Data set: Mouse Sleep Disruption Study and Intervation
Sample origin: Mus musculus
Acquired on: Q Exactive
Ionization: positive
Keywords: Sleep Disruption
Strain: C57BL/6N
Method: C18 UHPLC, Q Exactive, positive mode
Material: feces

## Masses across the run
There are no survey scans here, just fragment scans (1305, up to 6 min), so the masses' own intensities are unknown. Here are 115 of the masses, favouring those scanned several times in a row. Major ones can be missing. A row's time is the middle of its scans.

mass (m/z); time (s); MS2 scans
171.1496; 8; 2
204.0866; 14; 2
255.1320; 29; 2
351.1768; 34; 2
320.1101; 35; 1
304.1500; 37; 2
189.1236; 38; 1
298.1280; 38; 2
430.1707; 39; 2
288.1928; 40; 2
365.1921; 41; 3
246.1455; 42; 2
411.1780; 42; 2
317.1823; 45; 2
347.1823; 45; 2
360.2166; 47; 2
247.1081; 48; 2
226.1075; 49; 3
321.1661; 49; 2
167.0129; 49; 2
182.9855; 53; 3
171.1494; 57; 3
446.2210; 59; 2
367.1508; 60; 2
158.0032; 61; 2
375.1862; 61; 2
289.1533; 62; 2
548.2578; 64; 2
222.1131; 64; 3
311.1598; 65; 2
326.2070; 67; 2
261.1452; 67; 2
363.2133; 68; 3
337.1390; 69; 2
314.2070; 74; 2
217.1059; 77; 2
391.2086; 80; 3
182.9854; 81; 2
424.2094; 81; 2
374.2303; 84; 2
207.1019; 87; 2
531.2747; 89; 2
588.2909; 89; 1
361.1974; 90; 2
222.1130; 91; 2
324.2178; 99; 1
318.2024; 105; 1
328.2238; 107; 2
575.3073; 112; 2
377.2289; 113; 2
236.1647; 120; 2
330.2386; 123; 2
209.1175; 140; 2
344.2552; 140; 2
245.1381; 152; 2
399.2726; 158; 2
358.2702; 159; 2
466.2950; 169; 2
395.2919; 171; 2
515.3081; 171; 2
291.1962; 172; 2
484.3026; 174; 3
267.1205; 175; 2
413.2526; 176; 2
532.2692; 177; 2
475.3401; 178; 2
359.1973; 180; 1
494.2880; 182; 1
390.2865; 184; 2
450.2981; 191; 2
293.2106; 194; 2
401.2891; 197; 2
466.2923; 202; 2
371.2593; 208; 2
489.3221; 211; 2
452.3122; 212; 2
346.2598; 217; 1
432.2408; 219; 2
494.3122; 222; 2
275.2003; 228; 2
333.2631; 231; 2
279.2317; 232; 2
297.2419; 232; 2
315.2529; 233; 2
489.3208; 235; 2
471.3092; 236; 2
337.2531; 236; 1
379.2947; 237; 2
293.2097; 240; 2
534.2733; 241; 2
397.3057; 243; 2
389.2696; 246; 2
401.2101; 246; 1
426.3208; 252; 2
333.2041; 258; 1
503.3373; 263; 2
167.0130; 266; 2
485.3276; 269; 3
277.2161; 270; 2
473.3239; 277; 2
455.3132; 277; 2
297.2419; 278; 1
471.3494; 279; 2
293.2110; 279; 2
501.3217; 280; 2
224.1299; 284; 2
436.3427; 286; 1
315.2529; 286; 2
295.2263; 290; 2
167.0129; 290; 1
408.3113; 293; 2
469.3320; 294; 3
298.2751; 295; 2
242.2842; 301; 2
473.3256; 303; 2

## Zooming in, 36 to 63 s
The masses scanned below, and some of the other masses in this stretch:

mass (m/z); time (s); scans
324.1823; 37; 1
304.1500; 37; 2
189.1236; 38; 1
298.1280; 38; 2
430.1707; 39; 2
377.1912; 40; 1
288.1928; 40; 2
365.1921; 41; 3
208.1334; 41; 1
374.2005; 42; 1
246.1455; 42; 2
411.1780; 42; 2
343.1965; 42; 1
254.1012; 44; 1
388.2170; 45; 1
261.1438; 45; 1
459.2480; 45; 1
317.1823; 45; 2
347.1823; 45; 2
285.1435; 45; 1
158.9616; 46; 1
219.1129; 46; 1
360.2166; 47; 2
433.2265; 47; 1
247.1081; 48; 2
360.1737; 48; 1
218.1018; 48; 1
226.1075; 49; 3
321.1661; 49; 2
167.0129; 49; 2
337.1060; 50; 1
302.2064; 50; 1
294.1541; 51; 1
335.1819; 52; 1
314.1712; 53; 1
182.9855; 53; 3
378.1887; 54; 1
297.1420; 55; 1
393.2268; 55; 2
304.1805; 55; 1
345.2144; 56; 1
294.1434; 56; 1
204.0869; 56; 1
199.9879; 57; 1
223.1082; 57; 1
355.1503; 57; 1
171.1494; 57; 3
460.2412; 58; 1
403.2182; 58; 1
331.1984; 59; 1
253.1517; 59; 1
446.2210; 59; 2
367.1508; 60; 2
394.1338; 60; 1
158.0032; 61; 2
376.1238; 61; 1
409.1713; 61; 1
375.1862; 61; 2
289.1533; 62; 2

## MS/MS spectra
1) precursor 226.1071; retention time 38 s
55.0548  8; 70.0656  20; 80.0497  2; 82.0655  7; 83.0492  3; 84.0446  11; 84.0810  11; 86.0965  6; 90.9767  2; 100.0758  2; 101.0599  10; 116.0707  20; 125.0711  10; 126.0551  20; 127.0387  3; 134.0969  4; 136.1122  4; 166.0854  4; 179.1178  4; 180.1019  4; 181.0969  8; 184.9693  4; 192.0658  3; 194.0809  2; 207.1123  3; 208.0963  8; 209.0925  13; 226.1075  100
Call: Neutral losses: H2O to 208.0963, CH2O2 to 180.1019, C2H4O2 to 166.0854, C6H10O4 to 80.0497. C11H16NO4+; most likely C11H15NO4 as [M+H]+. No structure assigned.

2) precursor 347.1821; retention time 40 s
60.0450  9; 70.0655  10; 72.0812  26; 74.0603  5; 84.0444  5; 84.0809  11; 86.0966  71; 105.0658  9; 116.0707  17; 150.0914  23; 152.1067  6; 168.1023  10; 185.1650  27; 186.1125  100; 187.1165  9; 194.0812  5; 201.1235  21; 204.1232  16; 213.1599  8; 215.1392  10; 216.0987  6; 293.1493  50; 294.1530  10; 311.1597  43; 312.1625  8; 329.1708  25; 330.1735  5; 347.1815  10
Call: Neutral losses: H2O to 329.1708, 2 H2O to 311.1597, 3 H2O to 293.1493, C6H10O4 to 201.1235. C15H27N2O7+; most likely C15H26N2O7 as [M+H]+. No structure assigned.

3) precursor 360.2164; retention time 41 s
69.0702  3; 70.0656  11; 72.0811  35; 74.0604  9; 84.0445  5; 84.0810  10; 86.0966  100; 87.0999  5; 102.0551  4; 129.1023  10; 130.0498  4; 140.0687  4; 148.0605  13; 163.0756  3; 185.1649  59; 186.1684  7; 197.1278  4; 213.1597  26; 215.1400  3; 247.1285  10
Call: Tentatively Leu-Val-Glu, CC(C)CC(N)C(=O)NC(C(=O)NC(CCC(=O)O)C(=O)O)C(C)C or a related isomer (C16H29N3O6, [M+H]+). Class: Polypeptides.
Structure candidates for C16H29N3O6 [M+H]+, most likely first:
  Leu-Val-Glu, CC(C)CC(N)C(=O)NC(C(=O)NC(CCC(=O)O)C(=O)O)C(C)C (0.08)
  Val-Leu-Glu, CC(C)CC(NC(=O)C(N)C(C)C)C(=O)NC(CCC(=O)O)C(=O)O (0.06)
  something else (0.86)

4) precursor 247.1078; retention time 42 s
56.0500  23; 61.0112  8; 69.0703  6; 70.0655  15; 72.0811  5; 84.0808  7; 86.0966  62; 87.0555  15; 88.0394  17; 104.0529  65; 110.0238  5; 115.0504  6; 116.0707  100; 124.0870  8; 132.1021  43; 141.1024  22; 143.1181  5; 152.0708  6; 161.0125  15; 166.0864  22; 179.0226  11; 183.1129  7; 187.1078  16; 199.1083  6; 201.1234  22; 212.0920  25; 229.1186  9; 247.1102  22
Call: Tentative composition C13H15N2O3+. A better scan would help confirm this.

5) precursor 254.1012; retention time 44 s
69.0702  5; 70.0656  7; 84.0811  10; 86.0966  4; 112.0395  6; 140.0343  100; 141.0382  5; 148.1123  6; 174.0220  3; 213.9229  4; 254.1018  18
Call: C12H16NO5+; most likely C12H15NO5 as [M+H]+. No structure assigned.

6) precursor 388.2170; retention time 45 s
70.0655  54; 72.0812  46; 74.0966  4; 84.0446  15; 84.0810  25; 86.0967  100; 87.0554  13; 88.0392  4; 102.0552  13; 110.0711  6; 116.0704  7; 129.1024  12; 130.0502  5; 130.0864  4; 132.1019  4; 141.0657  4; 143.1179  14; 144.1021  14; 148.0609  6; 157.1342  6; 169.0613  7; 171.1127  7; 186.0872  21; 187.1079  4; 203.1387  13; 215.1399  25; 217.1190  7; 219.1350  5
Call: Tentatively Gln-Gln-Leu, CC(C)CC(NC(=O)C(CCC(N)=O)NC(=O)C(N)CCC(N)=O)C(=O)O or a related isomer (C16H29N5O6, [M+H]+). A better scan would help confirm this.
Structure candidates for C16H29N5O6 [M+H]+, most likely first:
  Gln-Gln-Leu, CC(C)CC(NC(=O)C(CCC(N)=O)NC(=O)C(N)CCC(N)=O)C(=O)O (0.35)
  Gln-Gln-Ile, CCC(C)C(NC(=O)C(CCC(N)=O)NC(=O)C(N)CCC(N)=O)C(=O)O (0.08)
  something else (0.57)

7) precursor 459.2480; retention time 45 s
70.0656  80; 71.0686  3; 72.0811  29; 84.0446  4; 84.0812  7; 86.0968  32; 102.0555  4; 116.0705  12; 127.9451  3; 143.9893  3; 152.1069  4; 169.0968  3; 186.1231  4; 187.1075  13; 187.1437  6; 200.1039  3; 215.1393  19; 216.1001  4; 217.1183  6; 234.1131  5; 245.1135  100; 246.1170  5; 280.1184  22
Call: C20H35N4O8+; most likely C20H34N4O8 as [M+H]+. No structure assigned.

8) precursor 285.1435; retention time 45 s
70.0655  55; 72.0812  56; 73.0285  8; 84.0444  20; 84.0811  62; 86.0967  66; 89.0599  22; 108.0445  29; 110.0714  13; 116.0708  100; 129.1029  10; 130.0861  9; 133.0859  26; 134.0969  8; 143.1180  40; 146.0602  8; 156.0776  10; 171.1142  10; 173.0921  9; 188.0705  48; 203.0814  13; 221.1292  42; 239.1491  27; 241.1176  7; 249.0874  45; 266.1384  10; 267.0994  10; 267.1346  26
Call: Neutral losses: H2O to 267.1346. Tentative composition C13H21N2O5+. A better scan would help confirm this.

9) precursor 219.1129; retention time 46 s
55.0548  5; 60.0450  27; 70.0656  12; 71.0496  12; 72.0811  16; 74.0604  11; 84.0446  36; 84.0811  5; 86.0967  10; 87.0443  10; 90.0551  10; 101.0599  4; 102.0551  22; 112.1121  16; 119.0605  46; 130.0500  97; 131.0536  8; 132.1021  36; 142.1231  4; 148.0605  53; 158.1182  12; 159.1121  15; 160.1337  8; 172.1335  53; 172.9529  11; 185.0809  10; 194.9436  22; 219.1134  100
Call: Tentative composition C12H15N2O2+. May be an in-source fragment.

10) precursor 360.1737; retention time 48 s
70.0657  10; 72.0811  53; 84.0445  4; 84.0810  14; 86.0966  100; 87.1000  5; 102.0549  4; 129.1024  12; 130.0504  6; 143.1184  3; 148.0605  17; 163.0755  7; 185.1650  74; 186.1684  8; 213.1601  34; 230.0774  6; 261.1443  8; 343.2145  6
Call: Tentative composition C15H26N3O7+.

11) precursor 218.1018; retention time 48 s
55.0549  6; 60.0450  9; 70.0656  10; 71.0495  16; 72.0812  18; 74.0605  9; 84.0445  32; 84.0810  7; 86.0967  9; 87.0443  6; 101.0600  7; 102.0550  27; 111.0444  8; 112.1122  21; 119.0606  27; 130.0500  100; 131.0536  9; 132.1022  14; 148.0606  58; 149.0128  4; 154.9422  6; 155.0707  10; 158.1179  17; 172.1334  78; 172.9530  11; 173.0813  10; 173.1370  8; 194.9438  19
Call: Neutral losses: CH3NO to 173.0813, C3H2O3 to 132.1022. Tentatively 2-(butanoylamino)pentanedioic acid, CCCC(=O)NC(CCC(=O)O)C(=O)O or a related isomer (C9H15NO5, [M+H]+). Class: Carboxylic acids and derivatives.
Structure candidates for C9H15NO5 [M+H]+, most likely first:
  2-(butanoylamino)pentanedioic acid, CCCC(=O)NC(CCC(=O)O)C(=O)O (0.33)
  something else (0.67)

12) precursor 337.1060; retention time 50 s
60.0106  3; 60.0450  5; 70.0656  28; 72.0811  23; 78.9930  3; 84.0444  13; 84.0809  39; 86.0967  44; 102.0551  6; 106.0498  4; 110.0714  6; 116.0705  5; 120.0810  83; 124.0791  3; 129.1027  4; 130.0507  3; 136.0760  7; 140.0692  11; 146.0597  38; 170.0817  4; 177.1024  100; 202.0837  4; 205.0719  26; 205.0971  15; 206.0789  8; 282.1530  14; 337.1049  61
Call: By mass alone: 120.0810 C8H10N+, 86.0967 C5H12N+, 84.0809 C5H10N+, 72.0811 C4H10N+, 70.0656 C4H8N+. Often a marker: 120.0810 (phenylalanine immonium), 86.0967 (leucine or isoleucine immonium), 84.0809 (lysine or pipecolate immonium); isomers are possible. Candidate ion formulas, none certain: C12H21N2O7S+, score 0.16.

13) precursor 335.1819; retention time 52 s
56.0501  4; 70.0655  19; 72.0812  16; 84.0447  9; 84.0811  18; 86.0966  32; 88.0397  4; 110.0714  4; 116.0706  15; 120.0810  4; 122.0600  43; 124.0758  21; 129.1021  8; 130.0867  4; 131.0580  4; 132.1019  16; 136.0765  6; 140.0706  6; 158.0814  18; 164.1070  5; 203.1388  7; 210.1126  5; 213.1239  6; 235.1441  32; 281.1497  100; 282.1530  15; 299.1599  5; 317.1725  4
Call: Neutral losses: 3 H2O to 281.1497, C8H13NO5 to 132.1019. C14H27N2O7+; most likely C14H26N2O7 as [M+H]+. No structure assigned.

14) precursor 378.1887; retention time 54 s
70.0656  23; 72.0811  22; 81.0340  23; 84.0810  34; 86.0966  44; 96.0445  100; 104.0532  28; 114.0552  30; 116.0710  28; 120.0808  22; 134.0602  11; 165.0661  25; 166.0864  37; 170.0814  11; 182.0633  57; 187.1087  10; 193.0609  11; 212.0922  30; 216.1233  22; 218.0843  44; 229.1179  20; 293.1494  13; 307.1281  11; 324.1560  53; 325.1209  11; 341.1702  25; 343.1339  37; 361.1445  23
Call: Neutral losses: 3 H2O to 324.1560. By mass alone: 116.0710 C5H10NO2+, 114.0552 C5H8NO2+, 86.0966 C5H12N+, 84.0810 C5H10N+, 70.0656 C4H8N+. Often a marker: 86.0966 (leucine or isoleucine immonium), 84.0810 (lysine or pipecolate immonium), 70.0656 (proline immonium); isomers are possible.

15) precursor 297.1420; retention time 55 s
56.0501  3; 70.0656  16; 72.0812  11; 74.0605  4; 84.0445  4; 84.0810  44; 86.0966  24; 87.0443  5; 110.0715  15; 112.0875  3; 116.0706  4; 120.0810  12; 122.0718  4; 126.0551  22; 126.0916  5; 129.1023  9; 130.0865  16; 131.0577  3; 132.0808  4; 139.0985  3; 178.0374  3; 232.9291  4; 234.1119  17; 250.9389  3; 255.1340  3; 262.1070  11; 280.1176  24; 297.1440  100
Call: By mass alone: 120.0810 C8H10N+, 86.0966 C5H12N+, 84.0810 C5H10N+, 72.0812 C4H10N+, 70.0656 C4H8N+. Often a marker: 120.0810 (phenylalanine immonium), 86.0966 (leucine or isoleucine immonium), 84.0810 (lysine or pipecolate immonium); isomers are possible. Candidate ion formulas, none certain: C12H22N2NaO5+, score 0.31.

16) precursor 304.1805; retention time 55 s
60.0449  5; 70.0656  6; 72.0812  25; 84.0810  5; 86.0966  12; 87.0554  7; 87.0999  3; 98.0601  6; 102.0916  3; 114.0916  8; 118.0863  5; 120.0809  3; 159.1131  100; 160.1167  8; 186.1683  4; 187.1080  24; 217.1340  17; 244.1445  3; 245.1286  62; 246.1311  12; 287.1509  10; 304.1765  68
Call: By mass alone: 87.0554 C3H7N2O+, 86.0966 C5H12N+, 72.0812 C4H10N+, 70.0656 C4H8N+, 60.0449 C2H6NO+.

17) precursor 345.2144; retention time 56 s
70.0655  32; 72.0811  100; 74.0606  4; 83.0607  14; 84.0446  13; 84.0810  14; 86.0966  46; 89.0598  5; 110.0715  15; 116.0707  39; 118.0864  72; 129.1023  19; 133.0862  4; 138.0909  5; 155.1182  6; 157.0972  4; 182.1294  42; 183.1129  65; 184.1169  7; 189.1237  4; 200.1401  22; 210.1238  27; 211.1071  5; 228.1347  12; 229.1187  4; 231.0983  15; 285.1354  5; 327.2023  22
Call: Tentatively Gln-Val-Val, CC(C)C(NC(=O)C(NC(=O)C(N)CCC(N)=O)C(C)C)C(=O)O or a related isomer (C15H28N4O5, [M+H]+).
Structure candidates for C15H28N4O5 [M+H]+, most likely first:
  Gln-Val-Val, CC(C)C(NC(=O)C(NC(=O)C(N)CCC(N)=O)C(C)C)C(=O)O (0.39)
  something else (0.61)

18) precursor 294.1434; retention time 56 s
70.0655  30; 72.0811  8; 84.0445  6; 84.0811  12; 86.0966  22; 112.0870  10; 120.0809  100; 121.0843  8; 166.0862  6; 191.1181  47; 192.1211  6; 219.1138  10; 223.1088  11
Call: Tentatively Gln-Phe, NC(=O)CCC(N)C(=O)NC(Cc1ccccc1)C(=O)O or a related isomer (C14H19N3O4, [M+H]+).

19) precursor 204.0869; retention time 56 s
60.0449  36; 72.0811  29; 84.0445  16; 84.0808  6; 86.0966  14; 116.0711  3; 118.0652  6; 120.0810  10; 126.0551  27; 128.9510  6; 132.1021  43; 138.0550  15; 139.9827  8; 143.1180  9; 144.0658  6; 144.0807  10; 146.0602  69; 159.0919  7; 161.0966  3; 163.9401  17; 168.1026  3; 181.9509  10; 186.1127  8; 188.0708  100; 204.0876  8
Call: Tentative composition C8H14NO5+. Some main peaks are unassigned, so the spectrum may be mixed.

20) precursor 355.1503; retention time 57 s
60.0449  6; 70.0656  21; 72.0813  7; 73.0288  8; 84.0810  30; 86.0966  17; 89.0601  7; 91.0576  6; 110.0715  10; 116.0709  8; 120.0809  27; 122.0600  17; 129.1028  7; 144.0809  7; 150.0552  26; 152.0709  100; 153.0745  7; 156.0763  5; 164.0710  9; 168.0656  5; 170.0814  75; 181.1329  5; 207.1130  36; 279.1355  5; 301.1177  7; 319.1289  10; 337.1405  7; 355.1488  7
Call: Neutral losses: C8H13NO5 to 152.0709. C16H23N2O7+; most likely C16H22N2O7 as [M+H]+. No structure assigned.

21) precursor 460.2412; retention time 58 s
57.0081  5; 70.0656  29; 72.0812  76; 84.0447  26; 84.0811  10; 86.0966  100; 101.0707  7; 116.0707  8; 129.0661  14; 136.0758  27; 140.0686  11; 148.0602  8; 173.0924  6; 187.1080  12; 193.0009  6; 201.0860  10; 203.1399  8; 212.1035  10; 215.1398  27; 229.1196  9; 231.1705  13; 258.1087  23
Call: C19H34N5O8+; most likely C19H33N5O8 as [M+H]+. No structure assigned. A better scan would help confirm this.

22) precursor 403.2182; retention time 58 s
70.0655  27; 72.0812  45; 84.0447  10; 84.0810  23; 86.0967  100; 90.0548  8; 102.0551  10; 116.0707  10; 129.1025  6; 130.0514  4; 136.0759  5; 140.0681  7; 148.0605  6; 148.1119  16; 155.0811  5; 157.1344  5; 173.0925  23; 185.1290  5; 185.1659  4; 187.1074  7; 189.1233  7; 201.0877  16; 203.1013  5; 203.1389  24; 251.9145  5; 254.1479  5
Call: C17H31N4O7+; most likely C17H30N4O7 as [M+H]+. No structure assigned.

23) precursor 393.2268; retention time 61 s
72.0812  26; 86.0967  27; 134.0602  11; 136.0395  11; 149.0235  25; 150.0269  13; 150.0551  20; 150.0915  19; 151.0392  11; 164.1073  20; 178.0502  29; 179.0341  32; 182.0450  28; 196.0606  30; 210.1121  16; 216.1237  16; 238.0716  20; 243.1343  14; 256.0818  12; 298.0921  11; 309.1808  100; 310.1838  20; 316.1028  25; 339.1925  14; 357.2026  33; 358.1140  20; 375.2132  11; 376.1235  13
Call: By mass alone: 86.0967 C5H12N+, 72.0812 C4H10N+. Often a marker: 86.0967 (leucine or isoleucine immonium); isomers are possible.

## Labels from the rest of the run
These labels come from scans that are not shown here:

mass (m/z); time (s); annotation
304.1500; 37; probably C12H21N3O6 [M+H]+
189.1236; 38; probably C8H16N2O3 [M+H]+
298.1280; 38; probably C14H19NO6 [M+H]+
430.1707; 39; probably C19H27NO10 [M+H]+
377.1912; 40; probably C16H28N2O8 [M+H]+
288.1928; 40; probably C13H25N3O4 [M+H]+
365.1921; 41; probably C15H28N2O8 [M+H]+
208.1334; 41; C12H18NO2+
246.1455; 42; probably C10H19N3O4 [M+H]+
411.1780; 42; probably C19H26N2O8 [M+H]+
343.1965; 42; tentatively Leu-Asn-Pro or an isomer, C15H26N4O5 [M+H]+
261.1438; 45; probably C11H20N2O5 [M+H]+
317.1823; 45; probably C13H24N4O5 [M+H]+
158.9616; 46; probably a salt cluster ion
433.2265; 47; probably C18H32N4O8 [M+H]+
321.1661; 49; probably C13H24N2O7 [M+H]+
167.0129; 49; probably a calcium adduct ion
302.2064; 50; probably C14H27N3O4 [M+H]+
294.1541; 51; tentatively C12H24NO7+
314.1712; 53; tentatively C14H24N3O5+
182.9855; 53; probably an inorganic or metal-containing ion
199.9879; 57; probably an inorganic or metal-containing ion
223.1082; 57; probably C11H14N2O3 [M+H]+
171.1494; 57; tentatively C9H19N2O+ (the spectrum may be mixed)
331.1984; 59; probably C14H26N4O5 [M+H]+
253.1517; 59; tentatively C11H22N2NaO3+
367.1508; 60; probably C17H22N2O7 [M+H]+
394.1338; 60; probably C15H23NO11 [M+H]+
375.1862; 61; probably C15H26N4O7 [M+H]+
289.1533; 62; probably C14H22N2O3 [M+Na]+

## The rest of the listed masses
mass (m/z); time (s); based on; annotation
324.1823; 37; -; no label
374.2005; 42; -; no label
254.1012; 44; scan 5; probably C12H15NO5 [M+H]+
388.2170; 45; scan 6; tentatively Gln-Gln-Leu or an isomer, C16H29N5O6 [M+H]+
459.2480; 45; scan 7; probably C20H34N4O8 [M+H]+
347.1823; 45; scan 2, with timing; probably [M+H-H2O]+ of the molecule that gives 365.1921 (C15H28N2O8)
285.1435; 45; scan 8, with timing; probably [M+H-2H2O]+ of the molecule that gives 321.1661 (C13H24N2O7)
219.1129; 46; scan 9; tentatively C12H15N2O2+
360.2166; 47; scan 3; tentatively Leu-Val-Glu or an isomer, C16H29N3O6 [M+H]+
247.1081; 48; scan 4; tentatively C13H15N2O3+
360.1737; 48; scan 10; tentatively C15H26N3O7+
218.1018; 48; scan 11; tentatively 2-(butanoylamino)pentanedioic acid or an isomer, C9H15NO5 [M+H]+
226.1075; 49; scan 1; probably C11H15NO4 [M+H]+
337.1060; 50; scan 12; no label
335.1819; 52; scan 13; probably C14H26N2O7 [M+H]+
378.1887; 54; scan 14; no label
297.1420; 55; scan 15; no label
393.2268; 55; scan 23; no label
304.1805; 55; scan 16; no label
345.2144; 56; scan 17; tentatively Gln-Val-Val or an isomer, C15H28N4O5 [M+H]+
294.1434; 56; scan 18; tentatively Gln-Phe or an isomer, C14H19N3O4 [M+H]+
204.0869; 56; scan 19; tentatively C8H14NO5+ (the spectrum may be mixed)
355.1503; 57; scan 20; probably C16H22N2O7 [M+H]+
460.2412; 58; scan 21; probably C19H33N5O8 [M+H]+
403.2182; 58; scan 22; probably C17H30N4O7 [M+H]+
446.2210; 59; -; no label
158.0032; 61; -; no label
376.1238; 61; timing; probably [M+H-H2O]+ of the molecule that gives 394.1338 (C15H23NO11)
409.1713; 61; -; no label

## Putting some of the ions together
- At 41 s, 2 masses probably come from one molecule, C15H28N2O8: 365.1921 [M+H]+ and 347.1823 [M+H-H2O]+.
- At 49 s, 2 masses probably come from one molecule, C13H24N2O7: 321.1661 [M+H]+ and 285.1435 [M+H-2H2O]+.
- At 60 s, 2 masses probably come from one molecule, C15H23NO11: 394.1338 [M+H]+ and 376.1238 [M+H-H2O]+.